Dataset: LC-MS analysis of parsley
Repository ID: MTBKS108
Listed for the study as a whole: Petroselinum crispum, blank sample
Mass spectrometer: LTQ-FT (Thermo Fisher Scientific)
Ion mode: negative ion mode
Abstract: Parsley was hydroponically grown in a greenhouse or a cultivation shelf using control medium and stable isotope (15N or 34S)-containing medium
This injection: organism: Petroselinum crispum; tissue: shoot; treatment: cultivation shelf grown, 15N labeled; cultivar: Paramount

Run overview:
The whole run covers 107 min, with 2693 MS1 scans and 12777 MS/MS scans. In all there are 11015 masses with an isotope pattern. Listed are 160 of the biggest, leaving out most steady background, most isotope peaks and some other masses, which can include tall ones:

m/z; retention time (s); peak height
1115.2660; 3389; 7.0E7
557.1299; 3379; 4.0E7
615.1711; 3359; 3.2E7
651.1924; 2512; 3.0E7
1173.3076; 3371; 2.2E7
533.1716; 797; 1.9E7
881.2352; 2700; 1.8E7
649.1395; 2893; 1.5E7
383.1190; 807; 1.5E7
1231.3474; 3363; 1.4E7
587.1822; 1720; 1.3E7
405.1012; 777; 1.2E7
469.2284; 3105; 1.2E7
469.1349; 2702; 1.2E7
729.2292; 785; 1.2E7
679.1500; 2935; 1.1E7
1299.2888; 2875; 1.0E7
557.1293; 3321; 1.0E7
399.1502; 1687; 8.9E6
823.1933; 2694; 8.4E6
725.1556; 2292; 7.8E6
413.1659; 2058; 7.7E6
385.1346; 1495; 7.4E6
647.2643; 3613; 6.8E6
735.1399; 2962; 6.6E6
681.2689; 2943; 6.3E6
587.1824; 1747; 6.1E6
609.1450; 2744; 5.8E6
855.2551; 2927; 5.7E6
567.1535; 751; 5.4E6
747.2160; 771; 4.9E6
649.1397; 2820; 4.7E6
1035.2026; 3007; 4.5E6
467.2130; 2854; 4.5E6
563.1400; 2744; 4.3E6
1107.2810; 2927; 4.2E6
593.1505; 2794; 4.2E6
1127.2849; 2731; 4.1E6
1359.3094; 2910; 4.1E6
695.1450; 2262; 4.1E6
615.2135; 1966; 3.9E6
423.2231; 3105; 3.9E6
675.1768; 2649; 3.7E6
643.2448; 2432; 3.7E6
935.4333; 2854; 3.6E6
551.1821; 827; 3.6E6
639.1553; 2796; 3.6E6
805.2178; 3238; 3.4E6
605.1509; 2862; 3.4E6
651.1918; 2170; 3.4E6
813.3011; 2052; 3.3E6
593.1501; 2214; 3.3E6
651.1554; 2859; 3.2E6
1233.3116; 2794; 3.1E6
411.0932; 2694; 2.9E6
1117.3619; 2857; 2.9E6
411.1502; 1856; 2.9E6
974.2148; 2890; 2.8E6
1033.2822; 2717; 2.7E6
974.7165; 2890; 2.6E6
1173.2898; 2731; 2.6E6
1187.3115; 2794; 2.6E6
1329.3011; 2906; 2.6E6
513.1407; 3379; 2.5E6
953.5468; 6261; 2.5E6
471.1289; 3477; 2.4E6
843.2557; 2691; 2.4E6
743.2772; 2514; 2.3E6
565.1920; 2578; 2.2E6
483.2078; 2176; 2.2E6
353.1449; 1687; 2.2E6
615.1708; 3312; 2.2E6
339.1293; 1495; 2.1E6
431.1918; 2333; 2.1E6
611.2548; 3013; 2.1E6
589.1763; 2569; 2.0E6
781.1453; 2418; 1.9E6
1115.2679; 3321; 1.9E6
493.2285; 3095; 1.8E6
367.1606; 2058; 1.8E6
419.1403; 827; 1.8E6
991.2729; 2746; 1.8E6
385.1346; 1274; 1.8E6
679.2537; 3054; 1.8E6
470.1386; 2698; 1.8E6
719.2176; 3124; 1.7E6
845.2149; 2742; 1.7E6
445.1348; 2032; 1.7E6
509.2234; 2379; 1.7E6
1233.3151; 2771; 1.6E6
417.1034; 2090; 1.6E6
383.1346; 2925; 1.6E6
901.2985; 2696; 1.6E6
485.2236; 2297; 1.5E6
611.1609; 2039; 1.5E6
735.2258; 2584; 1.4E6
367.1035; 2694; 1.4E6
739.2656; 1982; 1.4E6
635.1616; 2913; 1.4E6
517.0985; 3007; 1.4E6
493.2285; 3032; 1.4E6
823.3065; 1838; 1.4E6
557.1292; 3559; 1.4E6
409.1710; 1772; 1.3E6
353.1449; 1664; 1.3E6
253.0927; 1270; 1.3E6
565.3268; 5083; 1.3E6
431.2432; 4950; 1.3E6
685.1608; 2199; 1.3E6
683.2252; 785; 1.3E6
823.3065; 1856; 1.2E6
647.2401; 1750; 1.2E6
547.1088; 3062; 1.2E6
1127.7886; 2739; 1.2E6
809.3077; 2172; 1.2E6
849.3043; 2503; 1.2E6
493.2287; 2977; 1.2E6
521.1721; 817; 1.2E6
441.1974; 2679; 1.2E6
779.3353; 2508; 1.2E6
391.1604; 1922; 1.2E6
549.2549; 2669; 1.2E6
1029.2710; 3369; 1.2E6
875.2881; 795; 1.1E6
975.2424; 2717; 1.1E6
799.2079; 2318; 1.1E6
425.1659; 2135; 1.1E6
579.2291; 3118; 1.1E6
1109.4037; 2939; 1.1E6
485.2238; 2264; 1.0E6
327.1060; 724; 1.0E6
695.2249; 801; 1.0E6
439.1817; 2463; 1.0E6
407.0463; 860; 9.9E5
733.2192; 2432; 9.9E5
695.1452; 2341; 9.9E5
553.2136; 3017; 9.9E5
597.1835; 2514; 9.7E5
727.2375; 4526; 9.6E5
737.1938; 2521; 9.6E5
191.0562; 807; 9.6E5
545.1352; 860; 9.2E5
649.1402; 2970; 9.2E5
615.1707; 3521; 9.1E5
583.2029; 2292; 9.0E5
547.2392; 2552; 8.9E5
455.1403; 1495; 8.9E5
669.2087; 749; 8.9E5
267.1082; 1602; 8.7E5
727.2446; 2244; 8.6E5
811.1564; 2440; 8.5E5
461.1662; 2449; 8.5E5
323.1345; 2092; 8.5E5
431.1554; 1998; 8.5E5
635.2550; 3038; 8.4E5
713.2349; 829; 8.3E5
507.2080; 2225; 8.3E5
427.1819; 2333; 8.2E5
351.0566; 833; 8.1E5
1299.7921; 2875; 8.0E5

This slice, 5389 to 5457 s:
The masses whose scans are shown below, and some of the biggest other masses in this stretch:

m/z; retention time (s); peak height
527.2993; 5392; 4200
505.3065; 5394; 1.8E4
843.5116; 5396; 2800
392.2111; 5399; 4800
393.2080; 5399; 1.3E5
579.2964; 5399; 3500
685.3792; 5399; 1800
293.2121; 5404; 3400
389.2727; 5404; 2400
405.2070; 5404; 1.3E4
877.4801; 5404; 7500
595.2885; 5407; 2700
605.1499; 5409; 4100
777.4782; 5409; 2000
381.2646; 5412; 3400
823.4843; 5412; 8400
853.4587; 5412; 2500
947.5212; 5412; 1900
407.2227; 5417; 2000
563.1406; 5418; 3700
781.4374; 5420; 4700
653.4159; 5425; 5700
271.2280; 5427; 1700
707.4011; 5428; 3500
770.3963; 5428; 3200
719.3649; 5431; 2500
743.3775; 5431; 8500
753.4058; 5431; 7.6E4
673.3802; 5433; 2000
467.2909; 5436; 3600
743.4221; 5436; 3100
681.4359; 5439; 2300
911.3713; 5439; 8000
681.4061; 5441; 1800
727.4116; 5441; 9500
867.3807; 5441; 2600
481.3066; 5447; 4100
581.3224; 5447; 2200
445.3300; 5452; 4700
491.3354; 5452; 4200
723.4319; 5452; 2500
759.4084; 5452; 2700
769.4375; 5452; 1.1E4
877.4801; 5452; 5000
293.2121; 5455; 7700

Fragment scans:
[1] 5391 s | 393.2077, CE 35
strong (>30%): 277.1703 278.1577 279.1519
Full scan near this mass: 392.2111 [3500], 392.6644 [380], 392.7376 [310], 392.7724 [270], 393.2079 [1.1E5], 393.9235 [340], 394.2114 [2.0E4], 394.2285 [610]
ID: Unassigned.

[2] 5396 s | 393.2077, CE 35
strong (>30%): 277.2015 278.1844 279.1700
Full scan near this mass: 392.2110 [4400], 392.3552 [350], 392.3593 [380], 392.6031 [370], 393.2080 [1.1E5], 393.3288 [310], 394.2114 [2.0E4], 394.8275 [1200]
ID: Candidate ion formulas, none certain: C17H33N2O6S- 0.08.

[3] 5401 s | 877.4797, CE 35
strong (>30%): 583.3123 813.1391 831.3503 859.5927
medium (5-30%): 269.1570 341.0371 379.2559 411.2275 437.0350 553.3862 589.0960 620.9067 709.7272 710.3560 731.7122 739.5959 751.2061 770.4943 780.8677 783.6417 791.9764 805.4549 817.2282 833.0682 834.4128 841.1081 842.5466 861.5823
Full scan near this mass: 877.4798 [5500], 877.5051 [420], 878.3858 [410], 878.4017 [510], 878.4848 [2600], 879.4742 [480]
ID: Tentative composition C43H73O18-. Much of the strong signal is not assigned to this ion.

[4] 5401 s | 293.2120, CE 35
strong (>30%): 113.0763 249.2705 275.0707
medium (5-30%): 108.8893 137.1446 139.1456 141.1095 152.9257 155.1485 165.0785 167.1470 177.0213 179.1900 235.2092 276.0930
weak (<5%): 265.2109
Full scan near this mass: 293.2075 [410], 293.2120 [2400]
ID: Tentative composition C18H29O3-. This scan alone may not settle the call. Much of the strong signal is not assigned to this ion.

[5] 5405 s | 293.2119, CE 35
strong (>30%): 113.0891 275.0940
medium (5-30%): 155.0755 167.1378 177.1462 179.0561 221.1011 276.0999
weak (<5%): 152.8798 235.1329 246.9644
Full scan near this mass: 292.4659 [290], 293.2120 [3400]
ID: Tentative composition C18H29O3-. Much of the strong signal is not assigned to this ion.

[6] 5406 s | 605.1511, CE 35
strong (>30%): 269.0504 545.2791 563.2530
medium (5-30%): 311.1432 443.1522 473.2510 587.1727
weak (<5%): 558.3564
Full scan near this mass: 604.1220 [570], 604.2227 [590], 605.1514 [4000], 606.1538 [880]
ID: Tentative composition C28H29O15-. The call may need more than this one scan. Much of the strong signal is not assigned to this ion.

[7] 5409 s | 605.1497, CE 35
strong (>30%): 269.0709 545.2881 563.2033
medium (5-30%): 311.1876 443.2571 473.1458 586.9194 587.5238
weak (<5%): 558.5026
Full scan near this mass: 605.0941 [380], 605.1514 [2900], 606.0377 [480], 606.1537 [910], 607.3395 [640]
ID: Tentative composition C28H29O15-. Much of the strong signal is not assigned to this ion.

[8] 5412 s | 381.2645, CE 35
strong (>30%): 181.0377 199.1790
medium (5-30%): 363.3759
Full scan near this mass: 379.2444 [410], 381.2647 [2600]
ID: Tentative composition C22H37O5-. Much of the strong signal is not assigned to this ion.

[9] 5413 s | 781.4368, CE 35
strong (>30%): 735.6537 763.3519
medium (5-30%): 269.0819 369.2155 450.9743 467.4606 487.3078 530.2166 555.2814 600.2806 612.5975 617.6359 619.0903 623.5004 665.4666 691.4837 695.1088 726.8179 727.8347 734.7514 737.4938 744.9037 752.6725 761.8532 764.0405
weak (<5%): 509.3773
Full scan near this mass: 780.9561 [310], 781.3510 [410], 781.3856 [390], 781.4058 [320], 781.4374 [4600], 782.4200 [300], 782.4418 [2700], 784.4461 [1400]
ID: Tentative composition C41H65O14-. Much of the strong signal is not assigned to this ion.

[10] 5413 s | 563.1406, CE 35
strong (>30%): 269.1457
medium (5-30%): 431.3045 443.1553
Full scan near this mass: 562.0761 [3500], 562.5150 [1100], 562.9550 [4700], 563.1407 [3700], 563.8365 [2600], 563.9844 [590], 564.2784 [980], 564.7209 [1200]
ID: The ion is C26H27O14-. This scan alone may not settle the call. Much of the strong signal is not assigned to this ion. The spectrum may be mixed.

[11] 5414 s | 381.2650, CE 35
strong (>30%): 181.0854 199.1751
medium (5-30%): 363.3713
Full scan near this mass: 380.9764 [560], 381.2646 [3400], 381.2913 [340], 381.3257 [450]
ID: The ion is C22H37O5-.

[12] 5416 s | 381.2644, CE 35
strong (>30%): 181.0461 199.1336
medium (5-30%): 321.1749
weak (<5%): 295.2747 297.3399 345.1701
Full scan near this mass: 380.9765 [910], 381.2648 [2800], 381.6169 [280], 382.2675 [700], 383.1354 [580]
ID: The ion is C22H37O5-. Much of the strong signal is not assigned to this ion.

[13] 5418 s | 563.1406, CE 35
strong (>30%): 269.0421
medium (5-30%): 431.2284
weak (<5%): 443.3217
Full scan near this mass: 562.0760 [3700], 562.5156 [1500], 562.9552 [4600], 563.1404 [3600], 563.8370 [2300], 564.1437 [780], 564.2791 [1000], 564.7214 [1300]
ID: Ion C26H27O14-, likely [M-H]- of C26H28O14; structure open. The spectrum may be mixed.

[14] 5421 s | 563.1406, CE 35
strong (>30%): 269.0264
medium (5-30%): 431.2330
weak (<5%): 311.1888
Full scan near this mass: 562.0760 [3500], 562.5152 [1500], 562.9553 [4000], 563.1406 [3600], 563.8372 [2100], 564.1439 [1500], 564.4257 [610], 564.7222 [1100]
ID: The ion is C26H27O14-. This scan alone may not settle the call. The spectrum may be mixed.

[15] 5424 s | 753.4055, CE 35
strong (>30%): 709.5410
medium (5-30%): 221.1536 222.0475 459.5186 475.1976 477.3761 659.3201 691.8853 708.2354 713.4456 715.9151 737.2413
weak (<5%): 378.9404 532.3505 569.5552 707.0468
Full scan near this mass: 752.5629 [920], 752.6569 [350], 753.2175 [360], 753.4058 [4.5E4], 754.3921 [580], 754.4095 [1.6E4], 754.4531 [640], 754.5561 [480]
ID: Tentative composition C39H61O14-. Much of the strong signal is not assigned to this ion.

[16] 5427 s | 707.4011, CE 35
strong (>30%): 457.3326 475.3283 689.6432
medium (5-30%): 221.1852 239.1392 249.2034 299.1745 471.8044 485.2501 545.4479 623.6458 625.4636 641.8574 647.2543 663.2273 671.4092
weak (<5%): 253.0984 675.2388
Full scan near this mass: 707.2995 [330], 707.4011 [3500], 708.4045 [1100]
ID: Appears at about the same time as scan 15, and together they fit one molecule, C38H60O12, as [M+HCOO]- there and [M-H]- here. So this ion is probably C38H59O12-.
Peaks:
  m/z 457.3326 C29H45O4-
  m/z 475.3283 C25H47O8-

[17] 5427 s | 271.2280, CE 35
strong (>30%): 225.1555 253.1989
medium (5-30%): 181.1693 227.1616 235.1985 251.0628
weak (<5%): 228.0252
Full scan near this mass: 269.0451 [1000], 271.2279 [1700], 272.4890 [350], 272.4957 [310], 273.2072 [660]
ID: Tentative composition C16H31O3-. This scan alone may not settle the call. Much of the strong signal is not assigned to this ion.

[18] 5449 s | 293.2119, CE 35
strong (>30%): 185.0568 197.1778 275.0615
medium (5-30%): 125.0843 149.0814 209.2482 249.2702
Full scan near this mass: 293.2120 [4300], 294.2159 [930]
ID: The ion is C18H29O3-. This scan alone may not settle the call. Much of the strong signal is not assigned to this ion.

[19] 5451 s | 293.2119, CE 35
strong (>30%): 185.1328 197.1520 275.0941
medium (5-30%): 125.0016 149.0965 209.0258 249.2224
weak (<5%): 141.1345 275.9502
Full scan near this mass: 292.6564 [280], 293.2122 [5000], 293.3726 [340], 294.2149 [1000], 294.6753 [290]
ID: The ion is C18H29O3-. This scan alone may not settle the call. Much of the strong signal is not assigned to this ion.

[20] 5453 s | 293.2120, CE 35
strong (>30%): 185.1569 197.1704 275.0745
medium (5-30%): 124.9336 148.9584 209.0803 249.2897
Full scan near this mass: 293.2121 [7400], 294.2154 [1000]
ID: The ion is C18H29O3-. This scan alone may not settle the call. Much of the strong signal is not assigned to this ion.

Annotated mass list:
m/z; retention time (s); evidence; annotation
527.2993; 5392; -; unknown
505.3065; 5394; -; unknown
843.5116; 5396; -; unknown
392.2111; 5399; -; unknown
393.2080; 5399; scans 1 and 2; unknown
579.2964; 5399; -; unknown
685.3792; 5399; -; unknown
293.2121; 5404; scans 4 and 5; tentatively C18H29O3- (the spectrum may be mixed)
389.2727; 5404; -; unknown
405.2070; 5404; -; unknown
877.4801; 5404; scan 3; tentatively C43H73O18- (the spectrum may be mixed)
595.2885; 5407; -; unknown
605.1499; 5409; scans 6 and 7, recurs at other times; tentatively C28H29O15- (the spectrum may be mixed) (perhaps background, or a peak's tail)
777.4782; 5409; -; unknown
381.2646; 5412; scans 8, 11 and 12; tentatively C22H37O5- (the spectrum may be mixed)
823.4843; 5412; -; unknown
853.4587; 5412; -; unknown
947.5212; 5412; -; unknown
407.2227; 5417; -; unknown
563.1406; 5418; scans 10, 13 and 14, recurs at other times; probably C26H28O14 [M-H]- (the spectrum may be mixed) (perhaps background, or a peak's tail)
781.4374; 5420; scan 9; tentatively C41H65O14- (the spectrum may be mixed)
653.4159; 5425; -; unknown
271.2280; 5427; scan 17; tentatively C16H31O3- (the spectrum may be mixed)
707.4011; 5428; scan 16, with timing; probably [M-H]- of the molecule that gives 753.4058 (tentatively C38H60O12)
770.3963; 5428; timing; probably [M+NO3]- of the molecule that gives 753.4058 (tentatively C38H60O12)
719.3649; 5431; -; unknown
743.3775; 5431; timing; probably [M+Cl]- of the molecule that gives 753.4058 (tentatively C38H60O12)
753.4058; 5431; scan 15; tentatively C39H61O14- (the spectrum may be mixed), which with 707.4011, 743.3775 and 770.3963 fits [M+HCOO]- of C38H60O12
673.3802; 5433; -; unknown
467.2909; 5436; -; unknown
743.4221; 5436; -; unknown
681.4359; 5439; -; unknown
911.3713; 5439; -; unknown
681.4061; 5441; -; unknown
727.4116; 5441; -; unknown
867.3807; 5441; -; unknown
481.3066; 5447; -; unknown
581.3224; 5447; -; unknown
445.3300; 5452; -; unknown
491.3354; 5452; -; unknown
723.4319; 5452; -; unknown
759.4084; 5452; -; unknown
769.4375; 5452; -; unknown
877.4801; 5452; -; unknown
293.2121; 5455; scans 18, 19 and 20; probably C18H29O3- (the spectrum may be mixed)

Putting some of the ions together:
- At 5431 s, 4 masses probably come from one molecule, C38H60O12: 753.4058 [M+HCOO]-, 707.4011 [M-H]-, 743.3775 [M+Cl]- and 770.3963 [M+NO3]-.